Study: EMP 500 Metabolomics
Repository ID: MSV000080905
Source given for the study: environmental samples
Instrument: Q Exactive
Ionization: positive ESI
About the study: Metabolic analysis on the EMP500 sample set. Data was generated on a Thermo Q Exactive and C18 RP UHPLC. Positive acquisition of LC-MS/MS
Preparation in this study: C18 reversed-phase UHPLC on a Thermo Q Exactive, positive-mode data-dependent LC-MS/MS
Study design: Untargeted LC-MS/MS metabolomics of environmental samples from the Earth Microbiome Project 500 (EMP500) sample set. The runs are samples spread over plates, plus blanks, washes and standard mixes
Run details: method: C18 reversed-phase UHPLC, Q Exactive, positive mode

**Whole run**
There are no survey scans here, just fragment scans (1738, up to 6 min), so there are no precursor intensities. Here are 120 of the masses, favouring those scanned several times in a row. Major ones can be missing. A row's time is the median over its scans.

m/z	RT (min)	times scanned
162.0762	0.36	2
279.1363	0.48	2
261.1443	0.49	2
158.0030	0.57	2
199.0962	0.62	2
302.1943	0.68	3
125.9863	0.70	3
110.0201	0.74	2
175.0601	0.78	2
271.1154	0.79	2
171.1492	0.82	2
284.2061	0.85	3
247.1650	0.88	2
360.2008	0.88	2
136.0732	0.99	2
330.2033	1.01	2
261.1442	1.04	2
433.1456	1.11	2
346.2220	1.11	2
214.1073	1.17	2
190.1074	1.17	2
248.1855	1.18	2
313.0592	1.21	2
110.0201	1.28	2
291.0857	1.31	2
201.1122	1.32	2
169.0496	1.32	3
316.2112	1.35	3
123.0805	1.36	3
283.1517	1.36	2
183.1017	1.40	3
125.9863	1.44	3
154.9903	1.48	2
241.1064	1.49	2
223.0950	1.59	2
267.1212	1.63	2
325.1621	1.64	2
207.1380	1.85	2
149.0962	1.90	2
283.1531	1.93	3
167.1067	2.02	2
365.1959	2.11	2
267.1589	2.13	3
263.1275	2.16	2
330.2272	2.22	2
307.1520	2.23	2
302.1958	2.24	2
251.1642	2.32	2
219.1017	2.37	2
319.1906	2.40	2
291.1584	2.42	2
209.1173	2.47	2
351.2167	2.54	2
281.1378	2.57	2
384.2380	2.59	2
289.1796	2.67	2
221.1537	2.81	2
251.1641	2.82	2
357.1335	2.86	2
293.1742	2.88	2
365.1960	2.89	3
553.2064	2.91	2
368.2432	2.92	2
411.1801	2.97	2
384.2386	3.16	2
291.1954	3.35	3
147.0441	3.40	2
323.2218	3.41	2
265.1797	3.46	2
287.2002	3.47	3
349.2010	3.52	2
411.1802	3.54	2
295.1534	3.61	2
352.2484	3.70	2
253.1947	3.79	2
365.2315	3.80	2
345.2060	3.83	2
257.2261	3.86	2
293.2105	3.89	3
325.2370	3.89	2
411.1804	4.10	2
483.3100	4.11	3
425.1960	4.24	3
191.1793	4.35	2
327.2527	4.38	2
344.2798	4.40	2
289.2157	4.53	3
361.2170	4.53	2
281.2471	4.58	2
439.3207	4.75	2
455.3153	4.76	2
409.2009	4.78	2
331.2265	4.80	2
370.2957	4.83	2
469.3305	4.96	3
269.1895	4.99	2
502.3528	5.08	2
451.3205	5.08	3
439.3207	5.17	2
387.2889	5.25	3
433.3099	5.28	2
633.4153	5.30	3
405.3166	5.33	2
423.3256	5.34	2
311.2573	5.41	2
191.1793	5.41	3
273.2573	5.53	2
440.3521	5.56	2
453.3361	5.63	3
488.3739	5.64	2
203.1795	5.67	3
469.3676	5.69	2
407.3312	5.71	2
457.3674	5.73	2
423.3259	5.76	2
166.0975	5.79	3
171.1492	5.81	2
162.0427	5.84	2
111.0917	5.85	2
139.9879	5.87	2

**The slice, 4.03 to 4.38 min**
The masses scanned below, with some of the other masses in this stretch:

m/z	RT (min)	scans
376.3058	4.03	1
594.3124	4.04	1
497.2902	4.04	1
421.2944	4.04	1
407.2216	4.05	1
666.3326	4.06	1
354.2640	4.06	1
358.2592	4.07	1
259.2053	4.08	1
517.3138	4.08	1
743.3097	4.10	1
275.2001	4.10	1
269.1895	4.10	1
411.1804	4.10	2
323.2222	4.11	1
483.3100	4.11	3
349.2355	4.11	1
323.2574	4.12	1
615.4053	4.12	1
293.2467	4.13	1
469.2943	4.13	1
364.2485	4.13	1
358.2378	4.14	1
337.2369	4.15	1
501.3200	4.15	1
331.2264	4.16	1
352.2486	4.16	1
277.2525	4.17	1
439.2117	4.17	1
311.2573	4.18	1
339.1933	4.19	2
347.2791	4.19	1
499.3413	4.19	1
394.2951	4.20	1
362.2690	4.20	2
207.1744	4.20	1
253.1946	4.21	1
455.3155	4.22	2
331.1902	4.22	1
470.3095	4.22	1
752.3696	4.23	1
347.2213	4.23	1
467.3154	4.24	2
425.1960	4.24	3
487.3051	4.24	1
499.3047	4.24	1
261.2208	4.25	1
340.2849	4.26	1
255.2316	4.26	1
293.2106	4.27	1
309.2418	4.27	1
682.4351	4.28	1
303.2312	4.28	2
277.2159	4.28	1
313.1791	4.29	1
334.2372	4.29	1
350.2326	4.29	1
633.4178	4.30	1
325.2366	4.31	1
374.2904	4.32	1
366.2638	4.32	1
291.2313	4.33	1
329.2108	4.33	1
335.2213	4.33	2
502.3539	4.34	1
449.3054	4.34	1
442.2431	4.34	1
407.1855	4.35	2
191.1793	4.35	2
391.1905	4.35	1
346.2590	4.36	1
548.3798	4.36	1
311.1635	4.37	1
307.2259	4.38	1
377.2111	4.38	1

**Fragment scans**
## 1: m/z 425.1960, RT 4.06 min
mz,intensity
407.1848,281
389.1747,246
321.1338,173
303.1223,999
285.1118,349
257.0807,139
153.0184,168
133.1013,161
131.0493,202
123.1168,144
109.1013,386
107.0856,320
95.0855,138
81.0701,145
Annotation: Composition C25H29O6+; not identified further. Estimated probability 0.98.
Peak assignments: m/z 81.0701 C6H9+ | m/z 95.0855 C7H11+ | m/z 107.0856 C8H11+ | m/z 109.1013 C8H13+ | m/z 131.0493 C9H7O+ | m/z 153.0184 C7H5O4+ | m/z 257.0807 C15H13O4+ | m/z 285.1118 C17H17O4+ | m/z 303.1223 C17H19O5+ | m/z 321.1338 C17H21O6+ | m/z 389.1747 C25H25O4+ | m/z 407.1848 C25H27O5+

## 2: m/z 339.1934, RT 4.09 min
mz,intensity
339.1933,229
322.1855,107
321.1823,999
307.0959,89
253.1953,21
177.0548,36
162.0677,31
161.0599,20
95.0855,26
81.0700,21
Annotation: Likely formula C20H28O3 ([M+Na]+, ion C20H28NaO3+). Estimated probability 0.88.
Ranked candidates for C20H28O3 [M+Na]+: CC(C)(O)c1ccc2c(c1)CCC1C(C)(C(=O)O)CCCC21C, p=0.45 | CC(C)c1ccc2c(c1)C(O)CC1C(C)(C(=O)O)CCCC21C, p=0.10 | something else, p=0.45
Peak assignments: m/z 321.1823 C20H26NaO2+ | m/z 339.1933 C20H28NaO3+ precursor

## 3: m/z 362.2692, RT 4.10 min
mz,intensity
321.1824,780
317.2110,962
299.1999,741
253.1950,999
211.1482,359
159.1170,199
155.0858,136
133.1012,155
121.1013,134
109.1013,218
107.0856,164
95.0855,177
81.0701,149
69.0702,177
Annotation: Likely formula C22H32O3 ([M+NH4]+, ion C22H36NO3+). Estimated probability 0.94. Class: Prenol lipids.
Ranked candidates for C22H32O3 [M+NH4]+: 7beta-ethoxycallitirisic acid, CCOC1CC2C(C)(C(=O)O)CCCC2(C)c2ccc(C(C)C)cc21, p=0.23 | CCOC(=O)C1(C)CCCC2(C)c3ccc(C(C)C)cc3C(O)CC12, p=0.07 | something else, p=0.70
Peak assignments: m/z 69.0702 C5H9+ | m/z 81.0701 C6H9+ | m/z 95.0855 C7H11+ | m/z 107.0856 C8H11+ | m/z 109.1013 C8H13+ | m/z 155.0858 C12H11+ | m/z 253.1950 C19H25+ | m/z 299.1999 C20H27O2+ | m/z 317.2110 C20H29O3+

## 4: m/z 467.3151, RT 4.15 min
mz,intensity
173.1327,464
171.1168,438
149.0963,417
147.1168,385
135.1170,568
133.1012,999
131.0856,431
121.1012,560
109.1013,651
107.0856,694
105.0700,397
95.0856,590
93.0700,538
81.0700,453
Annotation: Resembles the [M+H-H2O]+ spectrum of enoxolone (CC1(C(=O)O)CCC2(C)CCC3(C)C(=CC(=O)C4C5(C)CCC(O)C(C)(C)C5CCC43C)C2C1, m/z 453.3363); the precursor differs by +O -H2. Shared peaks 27, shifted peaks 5. Ion formula C30H43O4+. The scaffold is a hypothesis.
Peak assignments: m/z 81.0700 C6H9+ | m/z 93.0700 C7H9+ | m/z 95.0856 C7H11+ | m/z 105.0700 C8H9+ | m/z 107.0856 C8H11+ | m/z 109.1013 C8H13+ | m/z 149.0963 C10H13O+ | m/z 171.1168 C13H15+

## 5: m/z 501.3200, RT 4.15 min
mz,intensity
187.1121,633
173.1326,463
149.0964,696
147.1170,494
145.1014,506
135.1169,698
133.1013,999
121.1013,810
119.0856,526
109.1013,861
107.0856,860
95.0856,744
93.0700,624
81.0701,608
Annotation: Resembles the [M+H]+ spectrum of Alisol C monoacetate (CC(=O)OC(CC(C)C1=C2CC(O)C3C4(C)CCC(=O)C(C)(C)C4CCC3(C)C2(C)CC1=O)C1OC1(C)C, m/z 529.3524); the precursor differs by -C2H4. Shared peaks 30, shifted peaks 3. Ion C30H45O6+, neutral C30H44O6. The scaffold is a hypothesis.
Peak assignments: m/z 81.0701 C6H9+ | m/z 93.0700 C7H9+ | m/z 95.0856 C7H11+ | m/z 107.0856 C8H11+ | m/z 109.1013 C8H13+ | m/z 119.0856 C9H11+ | m/z 149.0964 C10H13O+ | m/z 187.1121 C13H15O+

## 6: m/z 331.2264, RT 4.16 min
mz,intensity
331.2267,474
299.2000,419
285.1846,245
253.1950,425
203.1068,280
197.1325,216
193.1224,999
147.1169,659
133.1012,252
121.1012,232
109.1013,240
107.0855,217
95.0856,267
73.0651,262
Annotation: Composition C21H31O3+; not identified further. Estimated probability 1.00.
Peak assignments: m/z 73.0651 C4H9O+ | m/z 95.0856 C7H11+ | m/z 107.0855 C8H11+ | m/z 109.1013 C8H13+ | m/z 193.1224 C12H17O2+ | m/z 197.1325 C15H17+ | m/z 203.1068 C13H15O2+ | m/z 253.1950 C19H25+ | m/z 285.1846 C19H25O2+ | m/z 299.2000 C20H27O2+ | m/z 331.2267 C21H31O3+ precursor

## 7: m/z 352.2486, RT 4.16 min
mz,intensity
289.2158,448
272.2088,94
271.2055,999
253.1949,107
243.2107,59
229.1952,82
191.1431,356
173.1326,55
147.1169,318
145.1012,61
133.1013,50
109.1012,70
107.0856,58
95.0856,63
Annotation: Likely formula C20H30O4 ([M+NH4]+, ion C20H34NO4+). Estimated probability 0.98.
Peak assignments: m/z 95.0856 C7H11+ | m/z 107.0856 C8H11+ | m/z 109.1012 C8H13+ | m/z 191.1431 C13H19O+ | m/z 229.1952 C17H25+ | m/z 243.2107 C18H27+ | m/z 253.1949 C19H25+ | m/z 271.2055 C19H27O+ | m/z 289.2158 C19H29O2+

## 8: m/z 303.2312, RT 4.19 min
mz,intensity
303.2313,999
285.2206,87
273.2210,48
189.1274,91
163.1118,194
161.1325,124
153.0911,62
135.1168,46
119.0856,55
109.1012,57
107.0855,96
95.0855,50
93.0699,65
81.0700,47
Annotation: Composition C20H31O2+; not identified further. Estimated probability 1.00.
Peak assignments: m/z 81.0700 C6H9+ | m/z 93.0699 C7H9+ | m/z 95.0855 C7H11+ | m/z 107.0855 C8H11+ | m/z 109.1012 C8H13+ | m/z 119.0856 C9H11+ | m/z 153.0911 C9H13O2+ | m/z 161.1325 C12H17+ | m/z 163.1118 C11H15O+ | m/z 189.1274 C13H17O+ | m/z 273.2210 C19H29O+ | m/z 285.2206 C20H29O+ | m/z 303.2313 C20H31O2+ precursor

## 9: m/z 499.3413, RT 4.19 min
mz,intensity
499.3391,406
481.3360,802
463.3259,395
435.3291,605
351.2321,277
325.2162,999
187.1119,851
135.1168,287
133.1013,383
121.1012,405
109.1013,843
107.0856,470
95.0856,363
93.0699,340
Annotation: [M+H]+ of C31H46O5; a weak lead is Forpinic acid C, C=C(CCC(C(=O)O)C1C(O)CC2(C)C3=C(CCC12C)C1(C)CCC(=O)C(C)(C)C1CC3=O)C(C)C or something close to it. Estimated probability 0.50.
Ranked candidates for C31H46O5 [M+H]+: Forpinic acid C, C=C(CCC(C(=O)O)C1C(O)CC2(C)C3=C(CCC12C)C1(C)CCC(=O)C(C)(C)C1CC3=O)C(C)C, p=0.23 | C=C(CCC(C(=O)O)C1C(O)CC2(C)C3=CC(O)C4C(C)(C)C(=O)CCC4(C)C3=CCC12C)C(C)C, p=0.06 | Poricoic acid A, C=C(CCC(C(=O)O)C1C(O)CC2(C)C3=CCC(C(=C)C)C(C)(CCC(=O)O)C3=CCC12C)C(C)C, p=0.05 | something else, p=0.66
Peak assignments: m/z 93.0699 C7H9+ | m/z 95.0856 C7H11+ | m/z 107.0856 C8H11+ | m/z 109.1013 C8H13+ | m/z 187.1119 C13H15O+ | m/z 325.2162 C22H29O2+ | m/z 351.2321 C24H31O2+ | m/z 499.3391 C31H47O5+ precursor

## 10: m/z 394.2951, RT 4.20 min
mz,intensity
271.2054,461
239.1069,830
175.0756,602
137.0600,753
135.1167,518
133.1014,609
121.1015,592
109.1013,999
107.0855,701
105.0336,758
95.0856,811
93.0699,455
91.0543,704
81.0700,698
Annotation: Likely formula C23H36O4 ([M+NH4]+, ion C23H40NO4+). Estimated probability 0.97.
Peak assignments: m/z 81.0700 C6H9+ | m/z 91.0543 C7H7+ | m/z 93.0699 C7H9+ | m/z 95.0856 C7H11+ | m/z 105.0336 C7H5O+ | m/z 107.0855 C8H11+ | m/z 109.1013 C8H13+ | m/z 137.0600 C8H9O2+ | m/z 175.0756 C11H11O2+

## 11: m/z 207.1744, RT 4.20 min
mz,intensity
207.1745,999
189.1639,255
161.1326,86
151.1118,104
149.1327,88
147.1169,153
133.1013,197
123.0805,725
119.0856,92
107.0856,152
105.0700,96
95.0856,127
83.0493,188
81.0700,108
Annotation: Composition C14H23O+; not identified further. Estimated probability 1.00.
Peak assignments: m/z 81.0700 C6H9+ | m/z 83.0493 C5H7O+ | m/z 95.0856 C7H11+ | m/z 105.0700 C8H9+ | m/z 107.0856 C8H11+ | m/z 119.0856 C9H11+ | m/z 123.0805 C8H11O+ | m/z 149.1327 C11H17+ | m/z 151.1118 C10H15O+ | m/z 161.1326 C12H17+ | m/z 189.1639 C14H21+ | m/z 207.1745 C14H23O+ precursor

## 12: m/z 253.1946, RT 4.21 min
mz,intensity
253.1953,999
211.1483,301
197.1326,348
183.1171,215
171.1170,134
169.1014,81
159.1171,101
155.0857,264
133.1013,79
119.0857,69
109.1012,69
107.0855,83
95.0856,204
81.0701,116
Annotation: Composition C19H25+; not identified further. Estimated probability 1.00.
Peak assignments: m/z 81.0701 C6H9+ | m/z 95.0856 C7H11+ | m/z 107.0855 C8H11+ | m/z 109.1012 C8H13+ | m/z 119.0857 C9H11+ | m/z 155.0857 C12H11+ | m/z 169.1014 C13H13+ | m/z 171.1170 C13H15+ | m/z 183.1171 C14H15+ | m/z 197.1326 C15H17+ | m/z 211.1483 C16H19+ | m/z 253.1953 C19H25+ precursor

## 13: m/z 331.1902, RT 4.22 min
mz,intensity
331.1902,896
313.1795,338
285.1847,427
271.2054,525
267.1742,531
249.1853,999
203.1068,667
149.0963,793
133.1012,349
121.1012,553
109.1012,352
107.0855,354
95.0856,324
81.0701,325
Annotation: Composition C20H27O4+; not identified further. Estimated probability 1.00.
Peak assignments: m/z 81.0701 C6H9+ | m/z 95.0856 C7H11+ | m/z 107.0855 C8H11+ | m/z 109.1012 C8H13+ | m/z 149.0963 C10H13O+ | m/z 203.1068 C13H15O2+ | m/z 249.1853 C16H25O2+ | m/z 267.1742 C19H23O+ | m/z 285.1847 C19H25O2+ | m/z 313.1795 C20H25O3+ | m/z 331.1902 C20H27O4+ precursor

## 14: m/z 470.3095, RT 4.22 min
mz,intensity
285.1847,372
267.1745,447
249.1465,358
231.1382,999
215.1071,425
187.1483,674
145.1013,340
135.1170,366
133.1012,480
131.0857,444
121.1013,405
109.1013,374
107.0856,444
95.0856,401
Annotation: Low-mass fragments fit 109.1013 C8H13+, 107.0856 C8H11+, 95.0856 C7H11+. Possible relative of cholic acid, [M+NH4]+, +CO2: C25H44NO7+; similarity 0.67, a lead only.

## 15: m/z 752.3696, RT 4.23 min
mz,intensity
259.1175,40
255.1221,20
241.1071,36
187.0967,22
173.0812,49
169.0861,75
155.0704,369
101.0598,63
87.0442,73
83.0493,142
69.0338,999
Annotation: Likely formula C34H54O17 ([M+NH4]+, ion C34H58NO17+). Estimated probability 0.90. Class: Carboxylic acids and derivatives.
Ranked candidates for C34H54O17 [M+NH4]+: CCOC(=O)CC(C)OC(=O)CC(C)OC(=O)CC(C)OC(=O)CC(C)OC(=O)CC(C)OC(=O)CC(C)OC(=O)CC(C)OC(=O)CC(C)O (in silico), p=0.21 | something else, p=0.79
Peak assignments: m/z 69.0338 C4H5O+ | m/z 83.0493 C5H7O+ | m/z 87.0442 C4H7O2+ | m/z 101.0598 C5H9O2+ | m/z 155.0704 C8H11O3+ | m/z 169.0861 C9H13O3+ | m/z 173.0812 C8H13O4+

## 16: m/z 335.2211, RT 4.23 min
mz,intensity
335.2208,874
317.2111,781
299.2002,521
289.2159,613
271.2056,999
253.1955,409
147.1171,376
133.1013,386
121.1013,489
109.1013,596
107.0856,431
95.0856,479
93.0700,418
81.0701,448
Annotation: Likely formula C20H30O4 ([M+H]+, ion C20H31O4+). Estimated probability 0.93.
Peak assignments: m/z 81.0701 C6H9+ | m/z 93.0700 C7H9+ | m/z 95.0856 C7H11+ | m/z 107.0856 C8H11+ | m/z 109.1013 C8H13+ | m/z 253.1955 C19H25+ | m/z 271.2056 C19H27O+ | m/z 289.2159 C19H29O2+ | m/z 299.2002 C20H27O2+ | m/z 317.2111 C20H29O3+ | m/z 335.2208 C20H31O4+ precursor

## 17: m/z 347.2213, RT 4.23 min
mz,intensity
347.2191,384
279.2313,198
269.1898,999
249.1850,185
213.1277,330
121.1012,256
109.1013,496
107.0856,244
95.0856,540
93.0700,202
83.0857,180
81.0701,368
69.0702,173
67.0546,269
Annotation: Likely formula C21H30O4 ([M+H]+, ion C21H31O4+). Estimated probability 0.91. Class: Prenol lipids.
Peak assignments: m/z 67.0546 C5H7+ | m/z 69.0702 C5H9+ | m/z 81.0701 C6H9+ | m/z 83.0857 C6H11+ | m/z 93.0700 C7H9+ | m/z 95.0856 C7H11+ | m/z 107.0856 C8H11+ | m/z 109.1013 C8H13+ | m/z 213.1277 C15H17O+ | m/z 249.1850 C16H25O2+ | m/z 269.1898 C19H25O+ | m/z 347.2191 C21H31O4+ precursor

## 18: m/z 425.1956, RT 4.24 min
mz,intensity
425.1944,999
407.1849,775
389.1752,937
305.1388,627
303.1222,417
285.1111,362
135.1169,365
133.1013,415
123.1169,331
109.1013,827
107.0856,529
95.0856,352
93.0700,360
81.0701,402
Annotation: Composition C25H29O6+; not identified further. Estimated probability 0.98.
Peak assignments: m/z 81.0701 C6H9+ | m/z 93.0700 C7H9+ | m/z 95.0856 C7H11+ | m/z 107.0856 C8H11+ | m/z 109.1013 C8H13+ | m/z 285.1111 C17H17O4+ | m/z 303.1222 C17H19O5+ | m/z 305.1388 C17H21O5+ | m/z 389.1752 C25H25O4+ | m/z 407.1849 C25H27O5+ | m/z 425.1944 C25H29O6+ precursor

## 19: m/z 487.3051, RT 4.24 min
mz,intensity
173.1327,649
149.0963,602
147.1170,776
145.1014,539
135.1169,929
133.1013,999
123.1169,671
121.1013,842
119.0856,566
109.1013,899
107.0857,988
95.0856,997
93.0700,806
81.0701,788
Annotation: Best ion formula, uncertain: C29H43O6+. Estimated probability 0.74.
Peak assignments: m/z 81.0701 C6H9+ | m/z 93.0700 C7H9+ | m/z 95.0856 C7H11+ | m/z 107.0857 C8H11+ | m/z 109.1013 C8H13+ | m/z 119.0856 C9H11+ | m/z 149.0963 C10H13O+

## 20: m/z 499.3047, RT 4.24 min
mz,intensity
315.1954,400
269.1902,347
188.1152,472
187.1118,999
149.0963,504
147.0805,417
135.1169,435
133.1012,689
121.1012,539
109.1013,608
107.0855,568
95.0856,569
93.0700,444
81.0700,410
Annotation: Composition C30H43O6+; not identified further. Estimated probability 0.99. Class: Prenol lipids.
Peak assignments: m/z 81.0700 C6H9+ | m/z 93.0700 C7H9+ | m/z 95.0856 C7H11+ | m/z 107.0855 C8H11+ | m/z 109.1013 C8H13+ | m/z 147.0805 C10H11O+ | m/z 149.0963 C10H13O+ | m/z 187.1118 C13H15O+ | m/z 269.1902 C19H25O+ | m/z 315.1954 C20H27O3+

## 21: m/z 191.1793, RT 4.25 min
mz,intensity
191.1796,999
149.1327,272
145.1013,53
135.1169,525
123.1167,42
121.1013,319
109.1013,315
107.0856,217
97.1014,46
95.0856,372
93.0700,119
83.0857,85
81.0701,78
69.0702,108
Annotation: Composition C14H23+; not identified further. Estimated probability 1.00.
Peak assignments: m/z 69.0702 C5H9+ | m/z 81.0701 C6H9+ | m/z 83.0857 C6H11+ | m/z 93.0700 C7H9+ | m/z 95.0856 C7H11+ | m/z 97.1014 C7H13+ | m/z 107.0856 C8H11+ | m/z 109.1013 C8H13+ | m/z 149.1327 C11H17+ | m/z 191.1796 C14H23+ precursor

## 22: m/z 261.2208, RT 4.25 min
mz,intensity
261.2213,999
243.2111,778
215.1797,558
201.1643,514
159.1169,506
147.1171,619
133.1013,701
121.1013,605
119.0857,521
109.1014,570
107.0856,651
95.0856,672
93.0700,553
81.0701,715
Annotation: Composition C18H29O+; not identified further. Estimated probability 1.00. Class: Fatty Acyls.
Peak assignments: m/z 81.0701 C6H9+ | m/z 93.0700 C7H9+ | m/z 95.0856 C7H11+ | m/z 107.0856 C8H11+ | m/z 109.1014 C8H13+ | m/z 119.0857 C9H11+ | m/z 201.1643 C15H21+ | m/z 215.1797 C16H23+ | m/z 243.2111 C18H27+ | m/z 261.2213 C18H29O+ precursor

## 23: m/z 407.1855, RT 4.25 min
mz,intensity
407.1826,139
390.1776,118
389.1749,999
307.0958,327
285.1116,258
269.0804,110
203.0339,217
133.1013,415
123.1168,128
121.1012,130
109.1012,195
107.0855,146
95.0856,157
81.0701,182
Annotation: Composition C25H27O5+; not identified further. Estimated probability 0.98.
Peak assignments: m/z 81.0701 C6H9+ | m/z 95.0856 C7H11+ | m/z 107.0855 C8H11+ | m/z 109.1012 C8H13+ | m/z 203.0339 C11H7O4+ | m/z 269.0804 C16H13O4+ | m/z 285.1116 C17H17O4+ | m/z 307.0958 C19H15O4+ | m/z 389.1749 C25H25O4+ | m/z 407.1826 C25H27O5+ precursor

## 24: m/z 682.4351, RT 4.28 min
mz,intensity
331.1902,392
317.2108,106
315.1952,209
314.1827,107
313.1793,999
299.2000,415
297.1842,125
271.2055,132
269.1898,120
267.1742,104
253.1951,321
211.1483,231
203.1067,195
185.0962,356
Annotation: Likely formula C40H56O8 ([M+NH4]+, ion C40H60NO8+). Estimated probability 0.79.
Peak assignments: m/z 185.0962 C13H13O+ | m/z 203.1067 C13H15O2+ | m/z 211.1483 C16H19+ | m/z 253.1951 C19H25+ | m/z 267.1742 C19H23O+ | m/z 269.1898 C19H25O+ | m/z 271.2055 C19H27O+ | m/z 297.1842 C20H25O2+ | m/z 299.2000 C20H27O2+ | m/z 313.1793 C20H25O3+ | m/z 315.1952 C20H27O3+ | m/z 317.2108 C20H29O3+ | m/z 331.1902 C20H27O4+

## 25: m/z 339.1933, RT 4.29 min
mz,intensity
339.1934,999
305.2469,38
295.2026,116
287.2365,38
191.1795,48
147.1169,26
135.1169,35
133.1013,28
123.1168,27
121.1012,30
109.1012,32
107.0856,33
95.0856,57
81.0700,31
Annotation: Likely formula C20H28O3 ([M+Na]+, ion C20H28NaO3+). Estimated probability 0.96.
Peak assignments: m/z 81.0700 C6H9+ | m/z 95.0856 C7H11+ | m/z 107.0856 C8H11+ | m/z 109.1012 C8H13+ | m/z 191.1795 C14H23+ | m/z 295.2026 C19H28NaO+ | m/z 339.1934 C20H28NaO3+ precursor

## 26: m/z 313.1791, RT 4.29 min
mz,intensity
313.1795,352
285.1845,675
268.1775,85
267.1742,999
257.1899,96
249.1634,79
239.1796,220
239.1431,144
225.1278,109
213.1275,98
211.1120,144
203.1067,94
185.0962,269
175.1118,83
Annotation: Composition C20H25O3+; not identified further. Estimated probability 1.00.
Peak assignments: m/z 175.1118 C12H15O+ | m/z 185.0962 C13H13O+ | m/z 203.1067 C13H15O2+ | m/z 211.1120 C15H15O+ | m/z 213.1275 C15H17O+ | m/z 225.1278 C16H17O+ | m/z 239.1431 C17H19O+ | m/z 239.1796 C18H23+ | m/z 249.1634 C19H21+ | m/z 257.1899 C18H25O+ | m/z 267.1742 C19H23O+ | m/z 285.1845 C19H25O2+ | m/z 313.1795 C20H25O3+ precursor

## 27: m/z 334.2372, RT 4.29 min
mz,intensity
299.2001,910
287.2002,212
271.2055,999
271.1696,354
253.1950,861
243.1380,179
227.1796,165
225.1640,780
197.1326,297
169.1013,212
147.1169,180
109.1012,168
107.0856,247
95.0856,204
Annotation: Likely formula C20H28O3 ([M+NH4]+, ion C20H32NO3+). Estimated probability 0.99.
Peak assignments: m/z 95.0856 C7H11+ | m/z 107.0856 C8H11+ | m/z 109.1012 C8H13+ | m/z 169.1013 C13H13+ | m/z 225.1640 C17H21+ | m/z 227.1796 C17H23+ | m/z 253.1950 C19H25+ | m/z 271.1696 C18H23O2+ | m/z 271.2055 C19H27O+ | m/z 287.2002 C19H27O2+ | m/z 299.2001 C20H27O2+

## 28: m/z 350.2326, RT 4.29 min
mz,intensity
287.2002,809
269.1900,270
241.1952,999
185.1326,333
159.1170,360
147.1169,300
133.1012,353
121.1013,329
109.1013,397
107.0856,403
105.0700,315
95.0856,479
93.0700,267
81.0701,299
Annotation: Likely formula C20H28O4 ([M+NH4]+, ion C20H32NO4+). Estimated probability 1.00.
Ranked candidates for C20H28O4 [M+NH4]+: Gibberellin A12, C=C1CC23CC1CCC2C1(C)CCCC(C)(C(=O)O)C1C3C(=O)O, p=0.13 | something else, p=0.87
Peak assignments: m/z 81.0701 C6H9+ | m/z 93.0700 C7H9+ | m/z 95.0856 C7H11+ | m/z 105.0700 C8H9+ | m/z 107.0856 C8H11+ | m/z 109.1013 C8H13+ | m/z 185.1326 C14H17+ | m/z 241.1952 C18H25+ | m/z 269.1900 C19H25O+ | m/z 287.2002 C19H27O2+

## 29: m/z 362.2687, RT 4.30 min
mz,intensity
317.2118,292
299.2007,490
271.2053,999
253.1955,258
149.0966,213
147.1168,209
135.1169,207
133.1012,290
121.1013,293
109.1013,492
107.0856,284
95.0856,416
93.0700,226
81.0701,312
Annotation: Composition C22H36NO3+; not identified further. Estimated probability 1.00. Class: Prenol lipids.
Peak assignments: m/z 81.0701 C6H9+ | m/z 93.0700 C7H9+ | m/z 95.0856 C7H11+ | m/z 107.0856 C8H11+ | m/z 109.1013 C8H13+ | m/z 149.0966 C10H13O+ | m/z 253.1955 C19H25+ | m/z 271.2053 C19H27O+ | m/z 299.2007 C20H27O2+ | m/z 317.2118 C20H29O3+

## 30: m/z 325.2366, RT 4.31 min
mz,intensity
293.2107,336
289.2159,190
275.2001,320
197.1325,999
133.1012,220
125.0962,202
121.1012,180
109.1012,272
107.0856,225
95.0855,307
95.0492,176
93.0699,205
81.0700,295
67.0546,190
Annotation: Composition C19H33O4+; not identified further. Estimated probability 1.00.
Peak assignments: m/z 67.0546 C5H7+ | m/z 81.0700 C6H9+ | m/z 93.0699 C7H9+ | m/z 95.0492 C6H7O+ | m/z 95.0855 C7H11+ | m/z 107.0856 C8H11+ | m/z 109.1012 C8H13+ | m/z 125.0962 C8H13O+ | m/z 275.2001 C18H27O2+ | m/z 289.2159 C19H29O2+ | m/z 293.2107 C18H29O3+

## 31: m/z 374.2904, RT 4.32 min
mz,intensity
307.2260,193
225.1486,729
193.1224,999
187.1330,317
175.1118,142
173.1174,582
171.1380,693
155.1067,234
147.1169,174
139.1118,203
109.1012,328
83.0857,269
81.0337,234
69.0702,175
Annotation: Likely formula C20H36O5 ([M+NH4]+, ion C20H40NO5+). Estimated probability 0.97.
Peak assignments: m/z 69.0702 C5H9+ | m/z 81.0337 C5H5O+ | m/z 83.0857 C6H11+ | m/z 109.1012 C8H13+ | m/z 139.1118 C9H15O+ | m/z 155.1067 C9H15O2+ | m/z 171.1380 C10H19O2+ | m/z 175.1118 C12H15O+ | m/z 187.1330 C10H19O3+ | m/z 193.1224 C12H17O2+ | m/z 307.2260 C19H31O3+

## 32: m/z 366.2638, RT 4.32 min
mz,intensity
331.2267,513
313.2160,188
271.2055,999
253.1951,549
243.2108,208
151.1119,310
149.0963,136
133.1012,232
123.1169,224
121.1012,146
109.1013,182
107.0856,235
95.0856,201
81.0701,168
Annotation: Level 3: related to the [M+NH4]+ ion of 1-Naphthalenepentanoic acid, decahydro-5-(methoxycarbonyl)-beta,5,8a-trimethyl-2-methylene-, C=C1CCC2C(C)(C(=O)OC)CCCC2(C)C1CCC(C)CC(=O)O, with -H2 (-2.0157 Da). 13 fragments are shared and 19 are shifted. Formula C21H32O4, [M+NH4]+. The formula is firmer than the structure.
Peak assignments: m/z 81.0701 C6H9+ | m/z 95.0856 C7H11+ | m/z 107.0856 C8H11+ | m/z 109.1013 C8H13+ | m/z 243.2108 C18H27+ | m/z 253.1951 C19H25+ | m/z 271.2055 C19H27O+ | m/z 313.2160 C21H29O2+ | m/z 331.2267 C21H31O3+

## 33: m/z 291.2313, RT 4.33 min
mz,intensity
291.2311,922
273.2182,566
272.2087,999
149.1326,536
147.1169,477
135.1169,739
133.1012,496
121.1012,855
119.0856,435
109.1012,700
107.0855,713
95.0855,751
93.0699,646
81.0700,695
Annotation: Composition C19H31O2+; not identified further. Estimated probability 1.00.
Peak assignments: m/z 81.0700 C6H9+ | m/z 93.0699 C7H9+ | m/z 95.0855 C7H11+ | m/z 107.0855 C8H11+ | m/z 109.1012 C8H13+ | m/z 119.0856 C9H11+ | m/z 149.1326 C11H17+ | m/z 291.2311 C19H31O2+ precursor

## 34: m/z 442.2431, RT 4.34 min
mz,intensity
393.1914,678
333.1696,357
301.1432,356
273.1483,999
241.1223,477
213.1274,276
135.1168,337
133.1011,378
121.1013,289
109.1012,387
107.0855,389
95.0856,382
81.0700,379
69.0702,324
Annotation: Best ion formula, uncertain: C22H36NO8+. Estimated probability 0.59.
Peak assignments: m/z 69.0702 C5H9+ | m/z 81.0700 C6H9+ | m/z 95.0856 C7H11+ | m/z 107.0855 C8H11+ | m/z 109.1012 C8H13+ | m/z 213.1274 C15H17O+ | m/z 241.1223 C16H17O2+ | m/z 333.1696 C19H25O5+ | m/z 393.1914 C21H29O7+

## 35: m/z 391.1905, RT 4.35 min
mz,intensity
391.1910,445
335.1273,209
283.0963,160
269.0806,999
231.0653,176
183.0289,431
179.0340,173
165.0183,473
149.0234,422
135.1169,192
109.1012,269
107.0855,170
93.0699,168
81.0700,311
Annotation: Best ion formula, uncertain: C25H27O4+. Estimated probability 0.83.
Ranked candidates: CC(C)=CCCC1(C)C=Cc2c(cc3c(c2O)C(=O)CC(c2ccccc2)O3)O1 as [M+H]+, p=0.20 | CC(C)=CC(O)CC(C)=CCc1c(O)cc(O)c2c1OC(c1ccccc1)CC2=O as [M+H-H2O]+, p=0.03 | something else, p=0.77
Peak assignments: m/z 81.0700 C6H9+ | m/z 93.0699 C7H9+ | m/z 107.0855 C8H11+ | m/z 109.1012 C8H13+ | m/z 149.0234 C8H5O3+ | m/z 165.0183 C8H5O4+ | m/z 179.0340 C9H7O4+ | m/z 231.0653 C13H11O4+ | m/z 269.0806 C16H13O4+ | m/z 283.0963 C17H15O4+ | m/z 335.1273 C21H19O4+ | m/z 391.1910 C25H27O4+ precursor

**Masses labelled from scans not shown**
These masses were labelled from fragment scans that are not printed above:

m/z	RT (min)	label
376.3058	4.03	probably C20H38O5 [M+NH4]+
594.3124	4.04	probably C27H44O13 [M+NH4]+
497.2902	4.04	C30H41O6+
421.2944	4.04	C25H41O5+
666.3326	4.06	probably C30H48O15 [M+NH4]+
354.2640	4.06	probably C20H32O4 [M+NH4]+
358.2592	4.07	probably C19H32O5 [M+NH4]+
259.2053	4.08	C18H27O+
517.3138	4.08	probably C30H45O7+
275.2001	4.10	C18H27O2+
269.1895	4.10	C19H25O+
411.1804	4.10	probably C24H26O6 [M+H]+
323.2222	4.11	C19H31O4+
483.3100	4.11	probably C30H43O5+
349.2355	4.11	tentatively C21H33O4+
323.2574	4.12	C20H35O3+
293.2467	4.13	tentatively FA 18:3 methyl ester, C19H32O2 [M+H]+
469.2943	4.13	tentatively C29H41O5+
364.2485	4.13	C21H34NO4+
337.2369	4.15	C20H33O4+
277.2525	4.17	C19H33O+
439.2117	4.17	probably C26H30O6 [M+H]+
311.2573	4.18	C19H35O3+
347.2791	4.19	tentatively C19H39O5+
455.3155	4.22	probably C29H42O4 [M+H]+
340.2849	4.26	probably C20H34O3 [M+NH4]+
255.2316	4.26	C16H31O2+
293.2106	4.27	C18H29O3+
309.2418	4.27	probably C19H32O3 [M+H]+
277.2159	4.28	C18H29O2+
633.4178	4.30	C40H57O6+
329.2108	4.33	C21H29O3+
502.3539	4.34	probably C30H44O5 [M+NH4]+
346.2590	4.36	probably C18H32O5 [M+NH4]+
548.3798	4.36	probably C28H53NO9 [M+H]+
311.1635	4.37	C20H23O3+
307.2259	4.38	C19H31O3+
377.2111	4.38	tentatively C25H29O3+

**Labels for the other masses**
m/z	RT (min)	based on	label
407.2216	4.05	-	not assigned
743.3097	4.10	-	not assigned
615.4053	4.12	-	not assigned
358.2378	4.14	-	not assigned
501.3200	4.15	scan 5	probably C30H44O6 [M+H]+
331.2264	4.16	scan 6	C21H31O3+
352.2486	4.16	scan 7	probably C20H30O4 [M+NH4]+
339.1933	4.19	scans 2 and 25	probably C20H28O3 [M+Na]+
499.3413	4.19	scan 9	tentatively Forpinic acid C or an isomer, C31H46O5 [M+H]+
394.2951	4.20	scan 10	probably C23H36O4 [M+NH4]+
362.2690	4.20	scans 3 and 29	probably C22H32O3 [M+NH4]+
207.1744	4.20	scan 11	C14H23O+
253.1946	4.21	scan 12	C19H25+
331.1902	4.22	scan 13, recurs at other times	C20H27O4+ (perhaps background, or a peak's tail)
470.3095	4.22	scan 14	not assigned
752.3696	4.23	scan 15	probably C34H54O17 [M+NH4]+
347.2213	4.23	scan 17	probably C21H30O4 [M+H]+
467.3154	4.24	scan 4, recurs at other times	C30H43O4+ (perhaps background, or a peak's tail)
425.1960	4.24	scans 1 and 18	C25H29O6+
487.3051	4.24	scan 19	tentatively C29H43O6+
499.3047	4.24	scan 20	C30H43O6+
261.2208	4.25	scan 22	C18H29O+
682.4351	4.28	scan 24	probably C40H56O8 [M+NH4]+
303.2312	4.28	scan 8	C20H31O2+
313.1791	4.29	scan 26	C20H25O3+
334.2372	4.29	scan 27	probably C20H28O3 [M+NH4]+
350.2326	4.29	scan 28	probably C20H28O4 [M+NH4]+
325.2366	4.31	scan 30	C19H33O4+
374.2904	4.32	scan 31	probably C20H36O5 [M+NH4]+
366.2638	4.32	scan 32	probably C21H32O4 [M+NH4]+
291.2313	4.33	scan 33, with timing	probably [M+H-H2O]+ of the molecule that gives 309.2418 (C19H32O3)
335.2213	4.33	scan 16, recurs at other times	probably C20H30O4 [M+H]+ (perhaps background, or a peak's tail)
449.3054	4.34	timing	probably [M+H-2H2O]+ of the molecule that gives 502.3539 (C30H44O5)
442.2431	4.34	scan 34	tentatively C22H36NO8+
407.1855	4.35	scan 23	C25H27O5+
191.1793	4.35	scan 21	C14H23+
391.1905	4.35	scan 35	tentatively C25H27O4+

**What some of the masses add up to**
- At 4.27 min, 2 masses probably come from one molecule, C19H32O3: 309.2418 [M+H]+ and 291.2313 [M+H-H2O]+.
- At 4.34 min, 2 masses probably come from one molecule, C30H44O5: 502.3539 [M+NH4]+ and 449.3054 [M+H-2H2O]+.